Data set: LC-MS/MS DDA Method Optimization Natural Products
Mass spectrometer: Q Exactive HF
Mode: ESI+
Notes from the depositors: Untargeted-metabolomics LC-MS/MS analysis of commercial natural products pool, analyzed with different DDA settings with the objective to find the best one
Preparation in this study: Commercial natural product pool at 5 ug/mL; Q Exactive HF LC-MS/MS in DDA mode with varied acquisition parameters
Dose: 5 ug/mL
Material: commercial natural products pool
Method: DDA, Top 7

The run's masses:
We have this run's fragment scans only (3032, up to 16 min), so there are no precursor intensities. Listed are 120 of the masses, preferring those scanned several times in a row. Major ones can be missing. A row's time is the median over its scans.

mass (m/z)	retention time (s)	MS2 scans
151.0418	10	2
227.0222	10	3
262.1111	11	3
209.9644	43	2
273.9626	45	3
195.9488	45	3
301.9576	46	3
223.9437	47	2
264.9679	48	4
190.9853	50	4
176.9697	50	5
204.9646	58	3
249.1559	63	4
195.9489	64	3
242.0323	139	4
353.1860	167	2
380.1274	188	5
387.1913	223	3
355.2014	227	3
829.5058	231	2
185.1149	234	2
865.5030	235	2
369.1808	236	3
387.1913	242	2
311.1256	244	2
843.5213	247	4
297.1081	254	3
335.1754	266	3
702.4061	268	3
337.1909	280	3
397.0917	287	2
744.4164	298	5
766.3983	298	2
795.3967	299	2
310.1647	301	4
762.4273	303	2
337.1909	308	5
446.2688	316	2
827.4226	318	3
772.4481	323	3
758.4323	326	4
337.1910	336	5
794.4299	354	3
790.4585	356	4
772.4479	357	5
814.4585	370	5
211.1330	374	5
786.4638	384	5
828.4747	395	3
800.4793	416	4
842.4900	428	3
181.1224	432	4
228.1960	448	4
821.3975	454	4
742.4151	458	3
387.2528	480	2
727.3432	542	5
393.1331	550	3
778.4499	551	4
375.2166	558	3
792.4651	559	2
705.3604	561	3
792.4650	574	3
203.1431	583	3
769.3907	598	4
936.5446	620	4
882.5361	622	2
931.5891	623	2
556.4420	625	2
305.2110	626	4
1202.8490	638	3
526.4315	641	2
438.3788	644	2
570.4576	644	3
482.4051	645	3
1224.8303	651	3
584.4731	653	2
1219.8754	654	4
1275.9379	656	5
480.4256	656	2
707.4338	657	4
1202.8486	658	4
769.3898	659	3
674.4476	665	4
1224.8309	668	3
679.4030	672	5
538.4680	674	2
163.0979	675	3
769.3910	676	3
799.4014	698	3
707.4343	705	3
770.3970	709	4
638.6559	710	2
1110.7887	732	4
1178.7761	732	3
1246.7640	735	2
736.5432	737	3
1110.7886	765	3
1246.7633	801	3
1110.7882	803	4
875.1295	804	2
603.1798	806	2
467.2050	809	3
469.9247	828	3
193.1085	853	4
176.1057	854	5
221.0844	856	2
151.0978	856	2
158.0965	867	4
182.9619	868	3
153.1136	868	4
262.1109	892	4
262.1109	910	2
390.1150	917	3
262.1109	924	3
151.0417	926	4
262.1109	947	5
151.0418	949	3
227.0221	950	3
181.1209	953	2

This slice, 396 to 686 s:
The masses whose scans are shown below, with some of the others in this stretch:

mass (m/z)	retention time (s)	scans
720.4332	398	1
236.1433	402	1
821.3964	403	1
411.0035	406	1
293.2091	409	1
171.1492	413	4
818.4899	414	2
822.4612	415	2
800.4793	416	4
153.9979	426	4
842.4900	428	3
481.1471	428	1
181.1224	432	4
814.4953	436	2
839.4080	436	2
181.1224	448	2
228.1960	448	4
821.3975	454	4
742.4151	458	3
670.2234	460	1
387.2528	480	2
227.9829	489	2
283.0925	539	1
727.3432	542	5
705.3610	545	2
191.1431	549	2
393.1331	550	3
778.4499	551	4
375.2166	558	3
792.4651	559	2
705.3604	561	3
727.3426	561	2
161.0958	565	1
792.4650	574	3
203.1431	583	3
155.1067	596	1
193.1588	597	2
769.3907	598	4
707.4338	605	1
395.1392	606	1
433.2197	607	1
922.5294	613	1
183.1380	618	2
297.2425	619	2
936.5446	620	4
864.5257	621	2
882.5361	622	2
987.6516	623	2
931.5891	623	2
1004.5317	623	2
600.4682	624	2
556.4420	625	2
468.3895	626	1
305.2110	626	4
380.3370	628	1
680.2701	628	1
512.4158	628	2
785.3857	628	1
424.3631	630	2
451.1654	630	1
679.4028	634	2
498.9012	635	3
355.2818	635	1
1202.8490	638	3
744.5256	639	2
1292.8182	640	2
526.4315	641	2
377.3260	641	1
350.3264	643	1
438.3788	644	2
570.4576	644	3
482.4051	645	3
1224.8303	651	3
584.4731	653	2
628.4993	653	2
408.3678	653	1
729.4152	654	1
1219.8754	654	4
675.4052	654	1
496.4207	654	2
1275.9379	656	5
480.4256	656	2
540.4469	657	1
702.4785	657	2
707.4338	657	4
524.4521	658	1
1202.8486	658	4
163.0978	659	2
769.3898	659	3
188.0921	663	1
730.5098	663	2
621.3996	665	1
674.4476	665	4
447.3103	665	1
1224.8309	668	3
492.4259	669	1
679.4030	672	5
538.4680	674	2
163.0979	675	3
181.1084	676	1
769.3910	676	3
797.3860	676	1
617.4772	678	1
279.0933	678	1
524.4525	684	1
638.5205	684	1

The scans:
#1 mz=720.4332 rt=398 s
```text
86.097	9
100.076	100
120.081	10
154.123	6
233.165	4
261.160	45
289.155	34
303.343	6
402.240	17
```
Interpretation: [M+H]+ of C40H57N5O7; probably Carfilzomib, CC(C)CC(NC(=O)C(CCc1ccccc1)NC(=O)CN1CCOCC1)C(=O)NC(Cc1ccccc1)C(=O)NC(CC(C)C)C(=O)C1(C)CO1 or a near isomer. Confidence 0.80. Class: Polypeptides.
Peak assignments:
86.097 C5H12N+
100.076 C5H10NO+
120.081 C8H10N+
154.123 C9H16NO+
233.165 C14H21N2O+
261.160 C15H21N2O2+
289.155 C16H21N2O3+
402.240 C22H32N3O4+

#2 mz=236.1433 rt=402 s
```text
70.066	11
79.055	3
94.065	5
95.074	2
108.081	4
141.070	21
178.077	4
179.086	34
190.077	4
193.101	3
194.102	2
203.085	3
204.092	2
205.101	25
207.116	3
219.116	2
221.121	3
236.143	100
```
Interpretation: Ion C17H18N+, likely [M+H]+ of C17H17N; structure open. Confidence 0.74.
Peak assignments:
70.066 C4H8N+
79.055 C6H7+
94.065 C6H8N+
108.081 C7H10N+
141.070 C11H9+ loss of C6H9N
178.077 C14H10+•
179.086 C14H11+ loss of C3H7N
193.101 C15H13+ loss of C2H5N
205.101 C16H13+ loss of CH5N
207.116 C16H15+ loss of CH3N
219.116 C17H15+ loss of NH3
236.143 C17H18N+ precursor

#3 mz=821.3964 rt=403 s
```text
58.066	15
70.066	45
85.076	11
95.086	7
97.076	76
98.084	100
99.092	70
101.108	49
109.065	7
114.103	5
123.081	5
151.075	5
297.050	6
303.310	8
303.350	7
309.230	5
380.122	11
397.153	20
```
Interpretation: Tentatively COC1C=COC2(C)Oc3c(C)c(O)c4c(c3C2=O)C(=O)C(C=NN2CCN(C)CC2)=C(NC(=O)C(C)=CC=CC(C)C(O)C(C)C(O)C(C)C(OC(C)=O)C1C)C4=O (C43H56N4O12, [M+H]+). Confidence 0.65. Class: Naphthofurans.
Chance of each structure for C43H56N4O12 [M+H]+:
COC1C=COC2(C)Oc3c(C)c(O)c4c(c3C2=O)C(=O)C(C=NN2CCN(C)CC2)=C(NC(=O)C(C)=CC=CC(C)C(O)C(C)C(O)C(C)C(OC(C)=O)C1C)C4=O (65%)
not listed (35%)
Peak assignments:
58.066 C3H8N+
70.066 C4H8N+
85.076 C4H9N2+
95.086 C7H11+
97.076 C5H9N2+
99.092 C5H11N2+
101.108 C5H13N2+
109.065 C7H9O+
114.103 C5H12N3+
123.081 C8H11O+
151.075 C9H11O2+
297.050 C15H9N2O5+
380.122 C17H20N2O8+•
397.153 C22H23NO6+•

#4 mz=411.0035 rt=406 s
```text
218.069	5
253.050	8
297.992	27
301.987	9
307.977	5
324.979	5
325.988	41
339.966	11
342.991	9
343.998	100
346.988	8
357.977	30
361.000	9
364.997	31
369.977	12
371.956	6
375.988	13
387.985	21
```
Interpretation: Likely inorganic or metal-containing ion. Confidence 0.80.

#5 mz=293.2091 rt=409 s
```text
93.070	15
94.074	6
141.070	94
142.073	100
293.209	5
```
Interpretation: Composition C21H26N+; not identified further. Confidence 0.98. Class: Naphthalenes. What was isolated is the M+1 isotope of that ion.

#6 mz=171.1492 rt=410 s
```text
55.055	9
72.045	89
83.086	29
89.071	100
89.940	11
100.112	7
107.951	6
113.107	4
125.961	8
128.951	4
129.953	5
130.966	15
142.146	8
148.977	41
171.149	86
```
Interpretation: Ion C9H19N2O+, likely [M+H]+ of C9H18N2O; structure open. Confidence 0.87.
Chance of each structure for C9H18N2O [M+H]+:
3-Cyclohexyl-1,1-dimethylurea, CN(C)C(=O)NC1CCCCC1 (49%)
not listed (51%)
Peak assignments:
55.055 C4H7+
72.045 C3H6NO+ loss of C6H13N
83.086 C6H11+ loss of C3H8N2O
89.071 C3H9N2O+ loss of C6H10
100.112 C6H14N+ loss of C3H5NO
113.107 C6H13N2+ loss of C3H6O
171.149 C9H19N2O+ precursor

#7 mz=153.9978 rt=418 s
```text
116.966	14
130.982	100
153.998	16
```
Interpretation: Likely inorganic or metal-containing ion. Confidence 0.80.

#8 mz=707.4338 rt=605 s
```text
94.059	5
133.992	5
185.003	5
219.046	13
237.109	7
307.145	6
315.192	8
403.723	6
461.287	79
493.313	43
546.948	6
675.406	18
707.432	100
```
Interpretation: Ion C37H64NaO11+, likely [M+Na]+ of C37H64O11; structure open. Confidence 0.96. Class: Fatty Acyls.
Chance of each structure for C37H64O11 [M+Na]+:
CCC1(C2OC(C3OC(CO)(OC)C(C)CC3C)CC2C)CCC(C2(C)CCC3(CC(O)C(C)C(C(C)C(OC)C(C)C(=O)O)O3)O2)O1 (16%)
CCC1(C2OC(C3OC(O)(CO)C(C)CC3C)CC2C)CCC(C2(C)CCC3(CC(O)C(C)C(C(C)C(OC)C(C)C(=O)OC)O3)O2)O1 (10%)
CCC1(C2CCC(CC)(C3OC(C4OC(O)(CO)C(C)CC4C)CC3C)O2)CCC2(CC(O)C(C)C(C(C)C(OC)C(C)C(=O)O)O2)O1 (4%)
not listed (70%)
Peak assignments:
237.109 C11H18NaO4+
461.287 C25H42NaO6+
493.313 C26H46NaO7+
707.432 C37H64NaO11+ precursor

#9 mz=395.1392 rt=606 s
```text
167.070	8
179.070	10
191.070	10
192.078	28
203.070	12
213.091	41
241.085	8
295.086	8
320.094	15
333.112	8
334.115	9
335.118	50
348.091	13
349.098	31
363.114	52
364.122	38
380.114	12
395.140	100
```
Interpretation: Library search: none. Formula candidates: C25H19N2O3+ 0.76. If right, neutral C25H18N2O3, [M+H]+. Assuming C25H19N2O3+: peaks explained: 363.114 C24H15N2O2+, 349.098 C23H13N2O2+, 335.118 C23H15N2O+, 295.086 C20H11N2O+, 213.091 C14H13O2+, 203.070 C12H11O3+, 191.070 C11H11O3+, 179.070 C10H11O3+, 167.070 C9H11O3+. Neutral losses: CH4O to 363.114, C2H6O to 349.098, C2H4O2 to 335.118.

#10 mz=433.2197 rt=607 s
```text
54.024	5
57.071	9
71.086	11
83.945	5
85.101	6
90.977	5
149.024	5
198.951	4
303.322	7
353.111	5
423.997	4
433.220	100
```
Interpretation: Tentative composition C22H34NaO7+. A better scan would help confirm this.

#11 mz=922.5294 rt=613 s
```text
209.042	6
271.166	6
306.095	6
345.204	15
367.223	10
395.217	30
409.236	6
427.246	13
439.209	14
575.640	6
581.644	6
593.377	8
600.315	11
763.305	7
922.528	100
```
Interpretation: Composition C50H77NNaO13+; not identified further. Confidence 0.98.
Peak assignments:
209.042 C8H10NaO5+
306.095 C13H17NNaO6+
345.204 C19H30NaO4+
409.236 C24H34NaO4+
427.246 C24H36NaO5+
439.209 C24H32NaO6+
600.315 C31H47NNaO9+
922.528 C50H77NNaO13+ precursor

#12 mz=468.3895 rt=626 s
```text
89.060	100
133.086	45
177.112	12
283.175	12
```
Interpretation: Ion C24H54NO7+, likely [M+NH4]+ of C24H50O7; structure open. Confidence 0.83. Class: Organooxygen compounds.
Chance of each structure for C24H50O7 [M+NH4]+:
Hexaethylene glycol monododecyl ether, CCCCCCCCCCCCOCCOCCOCCOCCOCCOCCO (38%)
CCCCCCCCCCC(C)OCCOCCOCCOCCOCCOCCO (in silico) (5%)
not listed (57%)
Peak assignments:
283.175 C12H27O7+

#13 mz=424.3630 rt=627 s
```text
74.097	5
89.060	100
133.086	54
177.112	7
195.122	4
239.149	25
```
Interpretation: [M+NH4]+ of C22H46O6; probably Laureth-5, CCCCCCCCCCCCOCCOCCOCCOCCOCCO or a near isomer. Confidence 0.77. Class: Organooxygen compounds.
Chance of each structure for C22H46O6 [M+NH4]+:
Laureth-5, CCCCCCCCCCCCOCCOCCOCCOCCOCCO (48%)
CCCCCCCCCCC(C)OCCOCCOCCOCCOCCO (17%)
CCCCCCCCCC(CC)OCCOCCOCCOCCOCCO (9%)
CCCCCCCC(CCCC)OCCOCCOCCOCCOCCO (4%)
not listed (22%)
Peak assignments:
195.122 C8H19O5+
239.149 C10H23O6+

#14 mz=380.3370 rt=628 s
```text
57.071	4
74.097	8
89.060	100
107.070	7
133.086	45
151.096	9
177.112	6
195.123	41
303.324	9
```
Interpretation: [M+NH4]+ of C20H42O5; a weak lead is 3,6,9,12-Tetraoxatetracosan-1-ol, CCCCCCCCCCCCOCCOCCOCCOCCO or something close to it. Confidence 0.68. Class: Organooxygen compounds.
Peak assignments:
57.071 C4H9+
107.070 C4H11O3+
151.096 C6H15O4+
195.123 C8H19O5+

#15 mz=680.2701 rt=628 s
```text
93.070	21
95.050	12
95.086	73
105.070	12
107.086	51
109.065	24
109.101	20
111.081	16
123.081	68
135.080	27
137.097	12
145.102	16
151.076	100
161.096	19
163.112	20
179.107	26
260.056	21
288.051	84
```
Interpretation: Ion C36H42NO12+, likely [M+H]+ of C36H41NO12; structure open. Confidence 0.71. Class: Naphthofurans.
Peak assignments:
93.070 C7H9+
95.050 C6H7O+
95.086 C7H11+
105.070 C8H9+
107.086 C8H11+
109.065 C7H9O+
109.101 C8H13+
111.081 C7H11O+
123.081 C8H11O+
135.080 C9H11O+
137.097 C9H13O+
145.102 C11H13+
151.076 C9H11O2+
161.096 C11H13O+
163.112 C11H15O+
179.107 C11H15O2+
260.056 C13H10NO5+
288.051 C14H10NO6+

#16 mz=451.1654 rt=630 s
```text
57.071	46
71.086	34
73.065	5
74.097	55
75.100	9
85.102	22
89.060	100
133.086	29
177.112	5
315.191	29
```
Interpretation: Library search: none. Formula: undetermined. Fragments with one fitting formula: 133.086 C6H13O3+, 89.060 C4H9O2+, 73.065 C4H9O+. Often a marker: 133.086 (polyethylene glycol unit), 89.060 (polyethylene glycol unit); isomers are possible.

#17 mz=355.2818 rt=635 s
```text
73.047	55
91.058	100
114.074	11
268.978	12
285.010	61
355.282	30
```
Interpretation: Likely siloxane background ion. Confidence 0.95.

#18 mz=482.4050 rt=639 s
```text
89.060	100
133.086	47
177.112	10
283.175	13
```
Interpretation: Ion C25H56NO7+, likely [M+NH4]+ of C25H52O7; structure open. Confidence 0.89. Class: Organooxygen compounds.
Chance of each structure for C25H52O7 [M+NH4]+:
CCCCCCCCCCCCCOCCOCCOCCOCCOCCOCCO (27%)
CCCCCCCCCCCC(C)OCCOCCOCCOCCOCCOCCO (in silico) (8%)
not listed (65%)
Peak assignments:
283.175 C12H27O7+

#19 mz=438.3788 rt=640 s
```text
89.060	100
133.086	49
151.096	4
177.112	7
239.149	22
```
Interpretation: Ion C23H52NO6+, likely [M+NH4]+ of C23H48O6; structure open. Confidence 0.89. Class: Organooxygen compounds.
Chance of each structure for C23H48O6 [M+NH4]+:
2-[2-[2-[2-(2-tridecoxyethoxy)ethoxy]ethoxy]ethoxy]ethanol, CCCCCCCCCCCCCOCCOCCOCCOCCOCCO (20%)
CCCCCCCCCCCC(C)OCCOCCOCCOCCOCCO (in silico) (11%)
not listed (69%)
Peak assignments:
151.096 C6H15O4+
239.149 C10H23O6+

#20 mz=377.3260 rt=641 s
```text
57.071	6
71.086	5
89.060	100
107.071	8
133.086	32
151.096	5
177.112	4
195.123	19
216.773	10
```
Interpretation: [M+H]+ of C21H44O5; a weak lead is 2-[2-[2-(2-tridecoxyethoxy)ethoxy]ethoxy]ethanol, CCCCCCCCCCCCCOCCOCCOCCOCCO or something close to it. Confidence 0.57. Class: Organooxygen compounds.
Peak assignments:
57.071 C4H9+
71.086 C5H11+
107.071 C4H11O3+
151.096 C6H15O4+
195.123 C8H19O5+

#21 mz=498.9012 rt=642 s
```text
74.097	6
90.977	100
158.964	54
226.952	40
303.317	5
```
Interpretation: Likely salt cluster ion. Confidence 0.96.

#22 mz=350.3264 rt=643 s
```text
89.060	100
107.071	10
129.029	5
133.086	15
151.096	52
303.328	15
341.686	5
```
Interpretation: [M+NH4]+ of C19H40O4; a weak lead is 2-[2-(2-tridecoxyethoxy)ethoxy]ethanol, CCCCCCCCCCCCCOCCOCCOCCO or something close to it. Confidence 0.64. Class: Organooxygen compounds.
Peak assignments:
107.071 C4H11O3+
151.096 C6H15O4+

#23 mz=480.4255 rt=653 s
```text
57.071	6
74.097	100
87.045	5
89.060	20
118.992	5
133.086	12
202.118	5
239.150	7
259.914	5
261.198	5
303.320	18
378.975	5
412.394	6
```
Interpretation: Tentative composition C26H58NO6+. This spectrum alone may not be enough to confirm it. Confidence 0.57.
Peak assignments:
57.071 C4H9+
87.045 C4H7O2+

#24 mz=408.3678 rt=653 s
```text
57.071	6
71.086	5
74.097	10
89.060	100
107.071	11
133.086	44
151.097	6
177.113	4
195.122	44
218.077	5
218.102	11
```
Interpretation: [M+NH4]+ of C22H46O5; a weak lead is 2-[2-[2-(2-tetradecoxyethoxy)ethoxy]ethoxy]ethanol, CCCCCCCCCCCCCCOCCOCCOCCOCCO or something close to it. Confidence 0.64. Class: Organooxygen compounds.
Peak assignments:
57.071 C4H9+
71.086 C5H11+
107.071 C4H11O3+
151.097 C6H15O4+
195.122 C8H19O5+

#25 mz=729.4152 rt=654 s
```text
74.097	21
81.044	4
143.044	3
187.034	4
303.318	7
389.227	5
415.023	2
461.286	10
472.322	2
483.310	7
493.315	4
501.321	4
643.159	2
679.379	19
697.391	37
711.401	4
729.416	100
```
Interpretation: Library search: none. Formula: undetermined. Neutral losses: CH4O to 697.391. Fragments with one fitting formula: 74.097 C4H12N+.

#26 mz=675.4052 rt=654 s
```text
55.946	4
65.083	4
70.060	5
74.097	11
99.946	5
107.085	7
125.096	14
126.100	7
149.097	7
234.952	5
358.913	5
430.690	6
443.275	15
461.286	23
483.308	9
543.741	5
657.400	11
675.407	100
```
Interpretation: Tentative composition C36H60NaO10+.

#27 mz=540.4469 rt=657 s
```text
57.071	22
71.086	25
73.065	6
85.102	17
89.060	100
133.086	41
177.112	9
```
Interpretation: [M+NH4]+ of C28H58O8; a weak lead is CCCCCCCCCCCCCCOCCOCCOCCOCCOCCOCCOCCO or something close to it. Confidence 0.61. Class: Organooxygen compounds.
Peak assignments:
57.071 C4H9+
71.086 C5H11+
73.065 C4H9O+
85.102 C6H13+

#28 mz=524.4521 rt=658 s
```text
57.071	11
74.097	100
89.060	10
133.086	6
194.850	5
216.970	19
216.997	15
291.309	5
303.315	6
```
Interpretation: Composition C28H62NO7+; not identified further. A better scan would help confirm this. Confidence 0.95.
Peak assignments:
57.071 C4H9+

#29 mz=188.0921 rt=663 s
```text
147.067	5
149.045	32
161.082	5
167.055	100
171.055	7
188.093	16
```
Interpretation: Likely siloxane background ion. Confidence 0.95.

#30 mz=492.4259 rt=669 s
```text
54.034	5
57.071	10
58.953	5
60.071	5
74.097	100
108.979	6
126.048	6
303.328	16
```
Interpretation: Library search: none. Formula candidates: C27H58NO6+ 0.38. Fragments with one fitting formula: 74.097 C4H12N+.

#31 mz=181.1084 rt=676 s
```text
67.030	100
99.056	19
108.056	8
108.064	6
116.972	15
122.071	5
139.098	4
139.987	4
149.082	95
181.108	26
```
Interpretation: Tentative composition C8H13N4O+. Confidence 0.81.
Peak assignments:
67.030 C3H3N2+
99.056 C4H7N2O+ loss of C4H6N2
108.056 C5H6N3+ loss of C3H7NO
122.071 C6H8N3+ loss of C2H5NO
139.098 C6H11N4+ loss of C2H2O
149.082 C7H9N4+ loss of CH4O
181.108 C8H13N4O+ precursor

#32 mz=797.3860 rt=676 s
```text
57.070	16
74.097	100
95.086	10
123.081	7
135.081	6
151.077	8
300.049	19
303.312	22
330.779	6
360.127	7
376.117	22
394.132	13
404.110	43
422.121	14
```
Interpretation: Tentative composition C42H57N2O13+. A better scan would help confirm this. Confidence 0.76.
Peak assignments:
57.070 C4H9+
74.097 C4H12N+
95.086 C7H11+
123.081 C8H11O+
135.081 C9H11O+
394.132 C25H18N2O3+•
404.110 C20H20O9+•
422.121 C20H22O10+•

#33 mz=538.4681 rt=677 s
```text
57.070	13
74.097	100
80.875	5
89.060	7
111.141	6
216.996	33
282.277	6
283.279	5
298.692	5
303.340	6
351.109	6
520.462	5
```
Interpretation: Tentative composition C29H64NO7+. A better scan would help confirm this. Confidence 0.79.
Peak assignments:
57.070 C4H9+

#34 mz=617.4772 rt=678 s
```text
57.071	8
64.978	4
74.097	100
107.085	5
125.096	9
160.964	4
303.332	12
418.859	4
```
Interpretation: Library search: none. Formula: undetermined. Fragments with one fitting formula: 125.096 C8H13O+, 107.085 C8H11+.

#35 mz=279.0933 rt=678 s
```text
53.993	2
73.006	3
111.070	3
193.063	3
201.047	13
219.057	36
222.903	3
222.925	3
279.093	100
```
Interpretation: Tentative composition C18H16OP+.

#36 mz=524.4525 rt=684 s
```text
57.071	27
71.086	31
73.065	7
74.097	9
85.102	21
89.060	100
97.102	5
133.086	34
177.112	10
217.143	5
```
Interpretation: [M+NH4]+ of C28H58O7; a weak lead is CCCCCCCCCCCCCCCCOCCOCCOCCOCCOCCOCCO or something close to it. Confidence 0.67. Class: Organooxygen compounds.
Peak assignments:
57.071 C4H9+
71.086 C5H11+
73.065 C4H9O+
85.102 C6H13+
97.102 C7H13+
217.143 C11H21O4+

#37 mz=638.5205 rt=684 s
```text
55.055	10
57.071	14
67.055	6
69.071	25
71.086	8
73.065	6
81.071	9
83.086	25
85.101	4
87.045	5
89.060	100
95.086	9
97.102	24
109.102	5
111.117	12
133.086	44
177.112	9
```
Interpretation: [M+NH4]+ of C34H68O9; a weak lead is CCCCCCCCC=CCCCCCCCCOCCOCCOCCOCCOCCOCCOCCOCCO or something close to it. Confidence 0.53. Class: Organooxygen compounds.
Peak assignments:
55.055 C4H7+
57.071 C4H9+
67.055 C5H7+
69.071 C5H9+
71.086 C5H11+
73.065 C4H9O+
81.071 C6H9+
83.086 C6H11+
85.101 C6H13+
87.045 C4H7O2+
95.086 C7H11+
97.102 C7H13+
109.102 C8H13+
111.117 C8H15+

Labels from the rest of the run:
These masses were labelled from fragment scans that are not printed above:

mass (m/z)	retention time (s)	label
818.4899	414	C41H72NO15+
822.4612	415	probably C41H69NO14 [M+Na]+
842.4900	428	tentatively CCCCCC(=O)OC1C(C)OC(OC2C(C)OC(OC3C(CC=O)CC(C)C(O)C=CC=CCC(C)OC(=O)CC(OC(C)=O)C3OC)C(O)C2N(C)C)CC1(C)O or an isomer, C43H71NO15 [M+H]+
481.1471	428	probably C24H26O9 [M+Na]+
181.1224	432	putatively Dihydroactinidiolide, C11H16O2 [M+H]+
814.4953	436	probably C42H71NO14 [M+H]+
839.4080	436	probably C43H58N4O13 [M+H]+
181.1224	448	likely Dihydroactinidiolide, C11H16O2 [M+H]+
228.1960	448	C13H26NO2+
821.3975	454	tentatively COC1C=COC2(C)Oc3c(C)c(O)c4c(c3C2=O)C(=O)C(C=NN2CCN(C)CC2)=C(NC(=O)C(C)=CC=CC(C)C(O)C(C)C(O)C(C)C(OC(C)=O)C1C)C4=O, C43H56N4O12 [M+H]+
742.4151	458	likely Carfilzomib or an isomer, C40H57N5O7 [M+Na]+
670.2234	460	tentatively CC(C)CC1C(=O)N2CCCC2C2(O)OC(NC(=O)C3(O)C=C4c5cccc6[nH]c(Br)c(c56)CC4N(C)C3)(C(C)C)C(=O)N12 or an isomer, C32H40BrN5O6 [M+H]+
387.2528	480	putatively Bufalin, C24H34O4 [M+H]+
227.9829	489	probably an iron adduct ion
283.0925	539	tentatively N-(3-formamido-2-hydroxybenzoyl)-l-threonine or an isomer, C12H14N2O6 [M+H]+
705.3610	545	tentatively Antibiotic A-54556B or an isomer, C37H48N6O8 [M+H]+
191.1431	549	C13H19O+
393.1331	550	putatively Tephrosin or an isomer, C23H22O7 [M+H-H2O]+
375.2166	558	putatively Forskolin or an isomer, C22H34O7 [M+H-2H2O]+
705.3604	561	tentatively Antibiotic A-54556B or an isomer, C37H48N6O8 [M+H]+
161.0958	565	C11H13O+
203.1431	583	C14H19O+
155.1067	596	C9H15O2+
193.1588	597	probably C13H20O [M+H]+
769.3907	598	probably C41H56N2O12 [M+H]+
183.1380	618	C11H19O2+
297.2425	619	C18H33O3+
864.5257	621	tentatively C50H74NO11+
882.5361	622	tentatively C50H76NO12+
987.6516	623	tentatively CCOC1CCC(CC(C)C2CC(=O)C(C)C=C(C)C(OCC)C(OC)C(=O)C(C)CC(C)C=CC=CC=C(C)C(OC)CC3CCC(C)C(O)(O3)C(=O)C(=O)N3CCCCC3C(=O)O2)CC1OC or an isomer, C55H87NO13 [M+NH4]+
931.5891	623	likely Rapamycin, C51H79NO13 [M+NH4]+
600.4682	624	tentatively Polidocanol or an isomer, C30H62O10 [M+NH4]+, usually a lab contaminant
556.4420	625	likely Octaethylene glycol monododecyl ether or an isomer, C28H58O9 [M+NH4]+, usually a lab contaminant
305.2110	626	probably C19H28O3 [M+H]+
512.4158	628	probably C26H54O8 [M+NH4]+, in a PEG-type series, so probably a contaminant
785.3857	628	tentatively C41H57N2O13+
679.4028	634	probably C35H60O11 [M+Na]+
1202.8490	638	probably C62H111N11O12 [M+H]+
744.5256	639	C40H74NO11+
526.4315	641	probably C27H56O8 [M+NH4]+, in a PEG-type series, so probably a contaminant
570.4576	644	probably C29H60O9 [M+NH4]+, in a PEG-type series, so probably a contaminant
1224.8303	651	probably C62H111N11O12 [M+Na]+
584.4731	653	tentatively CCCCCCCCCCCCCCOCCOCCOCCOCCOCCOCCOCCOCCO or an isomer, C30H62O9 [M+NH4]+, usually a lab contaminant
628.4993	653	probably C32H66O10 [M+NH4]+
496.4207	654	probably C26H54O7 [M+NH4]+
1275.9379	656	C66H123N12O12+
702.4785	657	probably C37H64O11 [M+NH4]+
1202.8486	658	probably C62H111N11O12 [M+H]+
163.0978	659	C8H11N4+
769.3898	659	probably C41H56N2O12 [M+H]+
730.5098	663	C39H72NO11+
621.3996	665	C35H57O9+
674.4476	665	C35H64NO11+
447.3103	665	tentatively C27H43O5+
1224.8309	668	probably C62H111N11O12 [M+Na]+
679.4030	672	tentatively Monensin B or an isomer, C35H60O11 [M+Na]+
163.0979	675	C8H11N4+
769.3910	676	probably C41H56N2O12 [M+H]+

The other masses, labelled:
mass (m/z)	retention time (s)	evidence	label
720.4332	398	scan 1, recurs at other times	likely Carfilzomib or an isomer, C40H57N5O7 [M+H]+ (perhaps background, or a peak's tail)
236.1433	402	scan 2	probably C17H17N [M+H]+
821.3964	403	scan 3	tentatively COC1C=COC2(C)Oc3c(C)c(O)c4c(c3C2=O)C(=O)C(C=NN2CCN(C)CC2)=C(NC(=O)C(C)=CC=CC(C)C(O)C(C)C(O)C(C)C(OC(C)=O)C1C)C4=O, C43H56N4O12 [M+H]+
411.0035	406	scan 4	probably an inorganic or metal-containing ion
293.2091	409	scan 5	perhaps an isotope peak of C21H26N+
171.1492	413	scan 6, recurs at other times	probably C9H18N2O [M+H]+ (perhaps background, or a peak's tail)
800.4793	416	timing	probably [M+H]+ of the molecule that gives 822.4612 (C41H69NO14)
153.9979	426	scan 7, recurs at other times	probably an inorganic or metal-containing ion (perhaps background, or a peak's tail)
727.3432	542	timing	probably [M+Na]+ of the molecule that gives 705.3610 (tentatively Antibiotic A-54556B or an isomer)
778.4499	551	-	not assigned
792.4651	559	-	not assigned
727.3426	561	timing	probably [M+Na]+ of the molecule that gives 705.3604 (tentatively Antibiotic A-54556B or an isomer)
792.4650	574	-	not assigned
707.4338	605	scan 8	probably C37H64O11 [M+Na]+
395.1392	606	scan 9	not assigned
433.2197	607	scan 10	tentatively C22H34NaO7+
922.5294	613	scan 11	C50H77NNaO13+
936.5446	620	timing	probably [M+Na]+ of the molecule that gives 931.5891 (likely Rapamycin)
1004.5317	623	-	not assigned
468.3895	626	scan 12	probably C24H50O7 [M+NH4]+, in a PEG-type series, so probably a contaminant
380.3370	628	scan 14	tentatively 3,6,9,12-Tetraoxatetracosan-1-ol or an isomer, C20H42O5 [M+NH4]+, usually a lab contaminant
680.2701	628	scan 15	probably C36H41NO12 [M+H]+
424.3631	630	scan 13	likely Laureth-5 or an isomer, C22H46O6 [M+NH4]+, usually a lab contaminant
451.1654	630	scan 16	not assigned
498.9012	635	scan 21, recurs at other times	probably a salt cluster ion (perhaps background, or a peak's tail)
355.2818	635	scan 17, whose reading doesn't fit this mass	not assigned
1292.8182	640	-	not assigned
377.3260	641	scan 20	tentatively 2-[2-[2-(2-tridecoxyethoxy)ethoxy]ethoxy]ethanol or an isomer, C21H44O5 [M+H]+, usually a lab contaminant
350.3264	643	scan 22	tentatively 2-[2-(2-tridecoxyethoxy)ethoxy]ethanol or an isomer, C19H40O4 [M+NH4]+, usually a lab contaminant
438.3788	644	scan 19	probably C23H48O6 [M+NH4]+, in a PEG-type series, so probably a contaminant
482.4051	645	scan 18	probably C25H52O7 [M+NH4]+, in a PEG-type series, so probably a contaminant
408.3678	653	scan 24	tentatively 2-[2-[2-(2-tetradecoxyethoxy)ethoxy]ethoxy]ethanol or an isomer, C22H46O5 [M+NH4]+, usually a lab contaminant
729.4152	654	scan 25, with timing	probably [M+2Na-H]+ of the molecule that gives 702.4785 (C37H64O11)
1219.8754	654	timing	probably [M+NH4]+ of the molecule that gives 1202.8486 (C62H111N11O12)
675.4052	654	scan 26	tentatively C36H60NaO10+
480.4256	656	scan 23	tentatively C26H58NO6+, in a PEG-type series, so probably a contaminant
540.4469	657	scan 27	tentatively CCCCCCCCCCCCCCOCCOCCOCCOCCOCCOCCOCCO or an isomer, C28H58O8 [M+NH4]+, usually a lab contaminant
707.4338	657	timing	probably [M+Na]+ of the molecule that gives 702.4785 (C37H64O11)
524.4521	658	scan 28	probably C28H62NO7+, in a PEG-type series, so probably a contaminant
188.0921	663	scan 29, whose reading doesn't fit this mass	not assigned
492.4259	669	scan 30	not assigned
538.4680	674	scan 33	tentatively C29H64NO7+
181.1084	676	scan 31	tentatively C8H13N4O+
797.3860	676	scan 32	tentatively C42H57N2O13+
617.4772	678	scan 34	not assigned
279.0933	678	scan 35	tentatively C18H16OP+
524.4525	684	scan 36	tentatively CCCCCCCCCCCCCCCCOCCOCCOCCOCCOCCOCCO or an isomer, C28H58O7 [M+NH4]+, usually a lab contaminant
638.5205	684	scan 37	tentatively CCCCCCCCC=CCCCCCCCCOCCOCCOCCOCCOCCOCCOCCOCCO or an isomer, C34H68O9 [M+NH4]+, usually a lab contaminant

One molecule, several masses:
- At 415 s, 2 masses probably come from one molecule, C41H69NO14: 822.4612 [M+Na]+ and 800.4793 [M+H]+.
- At 545 s, 2 masses probably come from one molecule, tentatively Antibiotic A-54556B or an isomer (C37H48N6O8): 705.3610 [M+H]+ and 727.3432 [M+Na]+.
- At 561 s, 2 masses probably come from one molecule, tentatively Antibiotic A-54556B or an isomer (C37H48N6O8): 705.3604 [M+H]+ and 727.3426 [M+Na]+.
- At 623 s, 2 masses probably come from one molecule, likely Rapamycin (C51H79NO13): 931.5891 [M+NH4]+ and 936.5446 [M+Na]+.
- At 657 s, 3 masses probably come from one molecule, C37H64O11: 702.4785 [M+NH4]+, 707.4338 [M+Na]+ and 729.4152 [M+2Na-H]+.
- At 658 s, 2 masses probably come from one molecule, C62H111N11O12: 1202.8486 [M+H]+ and 1219.8754 [M+NH4]+.